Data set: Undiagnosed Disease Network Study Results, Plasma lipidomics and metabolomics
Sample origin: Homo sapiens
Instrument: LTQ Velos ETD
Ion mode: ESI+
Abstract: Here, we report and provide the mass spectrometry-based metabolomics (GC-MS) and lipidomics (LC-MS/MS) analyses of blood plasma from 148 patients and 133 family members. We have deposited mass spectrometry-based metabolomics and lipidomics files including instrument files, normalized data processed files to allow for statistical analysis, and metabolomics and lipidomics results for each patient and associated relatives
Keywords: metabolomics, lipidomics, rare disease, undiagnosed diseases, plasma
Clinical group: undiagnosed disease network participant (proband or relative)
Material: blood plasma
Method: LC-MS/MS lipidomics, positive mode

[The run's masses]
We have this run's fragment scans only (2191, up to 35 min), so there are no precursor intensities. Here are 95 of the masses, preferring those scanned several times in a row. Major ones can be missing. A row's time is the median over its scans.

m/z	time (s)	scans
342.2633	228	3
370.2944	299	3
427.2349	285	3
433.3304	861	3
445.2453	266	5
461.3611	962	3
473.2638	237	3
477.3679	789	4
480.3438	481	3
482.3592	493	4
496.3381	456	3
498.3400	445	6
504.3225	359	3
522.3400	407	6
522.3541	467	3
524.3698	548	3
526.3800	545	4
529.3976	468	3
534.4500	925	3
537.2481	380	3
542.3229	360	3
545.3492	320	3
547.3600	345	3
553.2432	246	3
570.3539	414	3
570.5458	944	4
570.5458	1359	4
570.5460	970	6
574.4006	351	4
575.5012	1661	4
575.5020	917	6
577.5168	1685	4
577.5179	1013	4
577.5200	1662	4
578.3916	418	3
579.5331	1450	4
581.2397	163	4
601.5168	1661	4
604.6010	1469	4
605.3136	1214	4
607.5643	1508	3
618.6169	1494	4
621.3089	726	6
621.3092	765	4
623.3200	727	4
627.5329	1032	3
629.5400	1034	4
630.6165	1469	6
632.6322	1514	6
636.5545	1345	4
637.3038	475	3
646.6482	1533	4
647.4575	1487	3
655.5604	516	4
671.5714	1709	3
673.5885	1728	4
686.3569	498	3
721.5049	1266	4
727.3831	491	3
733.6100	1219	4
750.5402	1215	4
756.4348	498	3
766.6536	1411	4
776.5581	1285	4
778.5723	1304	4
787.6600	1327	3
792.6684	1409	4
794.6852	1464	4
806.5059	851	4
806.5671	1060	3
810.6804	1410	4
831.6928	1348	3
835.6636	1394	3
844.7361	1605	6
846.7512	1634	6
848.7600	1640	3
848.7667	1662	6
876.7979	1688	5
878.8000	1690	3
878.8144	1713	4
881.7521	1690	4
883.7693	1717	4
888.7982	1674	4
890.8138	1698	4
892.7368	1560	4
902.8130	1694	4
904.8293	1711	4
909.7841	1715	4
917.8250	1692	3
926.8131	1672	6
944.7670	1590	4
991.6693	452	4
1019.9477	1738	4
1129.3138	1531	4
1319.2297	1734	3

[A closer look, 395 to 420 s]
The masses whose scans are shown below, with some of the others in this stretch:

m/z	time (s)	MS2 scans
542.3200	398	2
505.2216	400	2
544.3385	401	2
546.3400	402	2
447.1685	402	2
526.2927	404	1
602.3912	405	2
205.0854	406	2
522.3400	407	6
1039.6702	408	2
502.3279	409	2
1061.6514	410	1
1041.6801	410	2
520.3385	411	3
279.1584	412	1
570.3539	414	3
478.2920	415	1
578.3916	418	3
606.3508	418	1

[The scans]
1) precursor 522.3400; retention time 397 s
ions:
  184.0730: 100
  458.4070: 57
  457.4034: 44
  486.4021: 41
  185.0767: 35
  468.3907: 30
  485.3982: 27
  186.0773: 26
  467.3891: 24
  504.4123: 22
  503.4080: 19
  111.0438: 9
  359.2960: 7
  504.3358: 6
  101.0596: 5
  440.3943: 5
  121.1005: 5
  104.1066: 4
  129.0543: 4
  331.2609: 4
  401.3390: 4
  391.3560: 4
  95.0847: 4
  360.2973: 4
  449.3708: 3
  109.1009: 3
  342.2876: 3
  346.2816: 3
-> Small ions: 111.0438 C6H7O2+, 101.0596 C5H9O2+. No confident formula. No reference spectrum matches.

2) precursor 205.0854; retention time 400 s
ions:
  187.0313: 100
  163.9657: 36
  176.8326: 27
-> Tentative composition C12H13O3+.

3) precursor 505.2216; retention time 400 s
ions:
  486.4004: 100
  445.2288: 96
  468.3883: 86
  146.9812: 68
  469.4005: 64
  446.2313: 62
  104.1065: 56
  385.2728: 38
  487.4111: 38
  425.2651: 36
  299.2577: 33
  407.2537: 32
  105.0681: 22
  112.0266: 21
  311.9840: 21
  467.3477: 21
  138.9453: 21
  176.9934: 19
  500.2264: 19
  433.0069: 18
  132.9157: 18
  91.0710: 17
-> Neutral losses: SO3 to 425.2651. Small ions: 104.1065 C5H14NO+. Often a marker: 104.1065 (choline); isomers are possible. No confident formula. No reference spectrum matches.

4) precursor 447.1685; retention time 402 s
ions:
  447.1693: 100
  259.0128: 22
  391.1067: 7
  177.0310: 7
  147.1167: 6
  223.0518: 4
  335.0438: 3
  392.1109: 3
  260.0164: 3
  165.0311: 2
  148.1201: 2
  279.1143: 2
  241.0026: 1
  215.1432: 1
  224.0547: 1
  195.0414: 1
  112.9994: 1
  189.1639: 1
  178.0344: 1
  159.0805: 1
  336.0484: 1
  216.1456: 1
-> Neutral losses: C4H8 to 391.1067. Small ions: 147.1167 C11H15+. No confident formula. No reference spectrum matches.

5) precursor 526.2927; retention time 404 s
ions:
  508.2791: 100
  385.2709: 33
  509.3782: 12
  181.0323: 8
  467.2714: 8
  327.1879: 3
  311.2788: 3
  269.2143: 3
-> [M+H]+ of C30H35N7O2; a weak lead is Almonertinib, C=CC(=O)Nc1cc(Nc2nccc(-c3cn(C4CC4)c4ccccc34)n2)c(OC)cc1N(C)CCN(C)C or something close to it. This scan alone may not settle the call.
Candidates for C30H35N7O2 [M+H]+, with the chance of each: Almonertinib, C=CC(=O)Nc1cc(Nc2nccc(-c3cn(C4CC4)c4ccccc34)n2)c(OC)cc1N(C)CCN(C)C (0.18); other (0.82)
Peak assignments: 508.2791 = C30H34N7O+ (H2O lost)

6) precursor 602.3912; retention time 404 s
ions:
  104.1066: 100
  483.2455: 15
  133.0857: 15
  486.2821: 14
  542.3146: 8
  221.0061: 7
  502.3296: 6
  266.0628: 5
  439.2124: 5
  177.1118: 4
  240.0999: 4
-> Small ions: 133.0857 C6H13O3+, 104.1066 C5H14NO+. Often a marker: 104.1066 (choline); isomers are possible. No confident formula. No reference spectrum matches.

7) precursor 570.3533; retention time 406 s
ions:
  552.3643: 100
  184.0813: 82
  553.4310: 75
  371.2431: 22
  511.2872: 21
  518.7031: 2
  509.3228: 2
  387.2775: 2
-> Tentative composition C30H53NO7P+. This scan alone may not settle the call. Much of the strong signal is not assigned to this ion.

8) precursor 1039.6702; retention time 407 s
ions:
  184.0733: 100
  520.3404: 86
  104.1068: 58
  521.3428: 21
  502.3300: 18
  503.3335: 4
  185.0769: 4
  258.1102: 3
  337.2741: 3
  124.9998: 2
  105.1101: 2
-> Tentative composition C52H101N2O14P2+.
Peak assignments: 104.1068 = C5H14NO+; 184.0733 = C5H15NO4P+

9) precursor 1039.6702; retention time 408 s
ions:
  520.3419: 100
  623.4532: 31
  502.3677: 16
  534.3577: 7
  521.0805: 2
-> Tentative composition C52H101N2O14P2+. This scan alone may not settle the call. Much of the strong signal is not assigned to this ion.

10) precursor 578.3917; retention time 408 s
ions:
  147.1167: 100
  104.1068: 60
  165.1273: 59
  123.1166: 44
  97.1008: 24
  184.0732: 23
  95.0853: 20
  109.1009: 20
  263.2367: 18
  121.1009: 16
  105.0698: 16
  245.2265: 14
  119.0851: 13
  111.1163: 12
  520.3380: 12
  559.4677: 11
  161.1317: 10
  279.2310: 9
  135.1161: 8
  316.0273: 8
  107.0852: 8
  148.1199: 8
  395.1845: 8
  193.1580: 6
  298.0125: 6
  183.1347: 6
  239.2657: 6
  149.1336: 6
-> Small ions: 165.1273 C11H17O+, 161.1317 C12H17+, 147.1167 C11H15+, 135.1161 C10H15+, 123.1166 C9H15+, 121.1009 C9H13+, 119.0851 C9H11+, 111.1163 C8H15+, 109.1009 C8H13+, 107.0852 C8H11+, 105.0698 C8H9+, 104.1068 C5H14NO+, 97.1008 C7H13+, 95.0853 C7H11+. Often a marker: 104.1068 (choline); isomers are possible. No confident formula. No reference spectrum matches.

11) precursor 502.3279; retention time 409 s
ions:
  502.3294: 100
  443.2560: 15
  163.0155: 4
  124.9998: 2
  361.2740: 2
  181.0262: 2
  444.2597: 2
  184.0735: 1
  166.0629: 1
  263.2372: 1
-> Tentative composition C26H49NO6P+.
Peak assignments: 124.9998 = C2H6O4P+; 163.0155 = C5H8O4P+; 166.0629 = C5H13NO3P+; 181.0262 = C5H10O5P+; 184.0735 = C5H15NO4P+; 361.2740 = C23H37O3+; 443.2560 = C23H40O6P+ (C3H9N lost); 502.3294 = precursor

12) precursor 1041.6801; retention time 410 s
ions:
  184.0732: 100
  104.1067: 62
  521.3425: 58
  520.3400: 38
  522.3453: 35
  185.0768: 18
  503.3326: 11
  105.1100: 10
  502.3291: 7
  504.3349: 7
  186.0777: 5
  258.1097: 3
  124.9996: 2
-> Tentative composition C52H101N2O14P2+. What was isolated is the M+2 isotope of that ion.

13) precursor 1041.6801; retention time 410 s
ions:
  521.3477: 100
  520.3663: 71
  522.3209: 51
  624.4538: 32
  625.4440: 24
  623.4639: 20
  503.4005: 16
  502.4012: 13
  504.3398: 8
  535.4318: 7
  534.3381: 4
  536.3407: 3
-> Tentative composition C52H101N2O14P2+. What was isolated is the M+2 isotope of that ion.

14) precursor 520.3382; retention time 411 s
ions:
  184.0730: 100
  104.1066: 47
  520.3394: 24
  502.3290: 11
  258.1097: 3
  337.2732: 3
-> LPC 18:2, C26H50NO7P, [M+H]+; lysophosphatidylcholine by its class-specific fragments.
Peak assignments: 104.1066 = C5H14NO+; 184.0730 = C5H15NO4P+; 502.3290 = C26H49NO6P+ (H2O lost); 520.3394 = precursor

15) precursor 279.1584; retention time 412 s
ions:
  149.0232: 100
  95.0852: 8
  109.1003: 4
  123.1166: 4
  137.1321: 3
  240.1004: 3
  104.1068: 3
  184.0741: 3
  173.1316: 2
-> [M+H]+ of C16H22O4; a weak lead is Dibutyl phthalate, CCCCOC(=O)c1ccccc1C(=O)OCCCC or something close to it. Class: Benzene and substituted derivatives.
Peak assignments: 95.0852 = C7H11+; 149.0232 = C8H5O3+

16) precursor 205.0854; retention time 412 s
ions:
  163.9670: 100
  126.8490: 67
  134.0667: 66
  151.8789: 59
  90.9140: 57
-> Tentative composition C12H13O3+.

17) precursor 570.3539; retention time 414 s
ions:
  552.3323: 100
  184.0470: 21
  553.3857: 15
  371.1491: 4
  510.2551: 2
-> Ion formula C30H53NO7P+; adduct and structure open. This scan alone may not settle the call. Much of the strong signal is not assigned to this ion.

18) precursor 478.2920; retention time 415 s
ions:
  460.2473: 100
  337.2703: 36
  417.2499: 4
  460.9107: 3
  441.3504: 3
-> Tentative composition C23H45NO7P+. Much of the strong signal is not assigned to this ion.

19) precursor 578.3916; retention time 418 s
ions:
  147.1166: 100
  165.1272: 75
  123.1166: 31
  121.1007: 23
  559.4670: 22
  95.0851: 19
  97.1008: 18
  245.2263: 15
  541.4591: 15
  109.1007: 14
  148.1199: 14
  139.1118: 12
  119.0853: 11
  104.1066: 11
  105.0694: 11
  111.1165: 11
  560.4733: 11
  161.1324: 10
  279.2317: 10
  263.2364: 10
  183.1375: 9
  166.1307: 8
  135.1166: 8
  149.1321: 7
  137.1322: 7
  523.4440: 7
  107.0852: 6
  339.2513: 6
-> Small ions: 165.1272 C11H17O+, 161.1324 C12H17+, 149.1321 C11H17+, 147.1166 C11H15+, 139.1118 C9H15O+, 137.1322 C10H17+, 135.1166 C10H15+, 123.1166 C9H15+, 121.1007 C9H13+, 119.0853 C9H11+, 111.1165 C8H15+, 109.1007 C8H13+, 107.0852 C8H11+, 105.0694 C8H9+, 104.1066 C5H14NO+, 97.1008 C7H13+, 95.0851 C7H11+. No confident formula. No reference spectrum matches.

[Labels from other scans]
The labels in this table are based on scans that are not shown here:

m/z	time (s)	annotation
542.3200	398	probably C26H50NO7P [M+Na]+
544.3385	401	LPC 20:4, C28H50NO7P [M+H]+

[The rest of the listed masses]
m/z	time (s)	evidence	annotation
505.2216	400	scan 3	unassigned
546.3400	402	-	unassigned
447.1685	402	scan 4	unassigned
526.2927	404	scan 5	tentatively Almonertinib or an isomer, C30H35N7O2 [M+H]+
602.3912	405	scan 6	unassigned
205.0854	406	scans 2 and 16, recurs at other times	tentatively C12H13O3+ (perhaps background, or a peak's tail)
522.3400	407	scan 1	unassigned
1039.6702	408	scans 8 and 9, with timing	probably [2M+H]+ of the molecule that gives 520.3385 (LPC 18:2)
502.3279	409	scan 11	tentatively C26H49NO6P+
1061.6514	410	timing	probably [2M+Na]+ of the molecule that gives 520.3385 (LPC 18:2)
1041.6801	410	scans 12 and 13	perhaps an isotope peak of C52H101N2O14P2+
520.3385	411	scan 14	LPC 18:2, C26H50NO7P [M+H]+
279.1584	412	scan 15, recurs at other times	tentatively Dibutyl phthalate or an isomer, C16H22O4 [M+H]+, usually a lab contaminant (perhaps background, or a peak's tail)
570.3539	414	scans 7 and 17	tentatively C30H53NO7P+ (the spectrum may be mixed)
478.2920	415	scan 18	tentatively C23H45NO7P+ (the spectrum may be mixed)
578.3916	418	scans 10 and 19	unassigned
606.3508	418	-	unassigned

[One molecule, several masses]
- At 411 s, 3 masses probably come from one molecule, LPC 18:2 (C26H50NO7P): 520.3385 [M+H]+, 1039.6702 [2M+H]+ and 1061.6514 [2M+Na]+.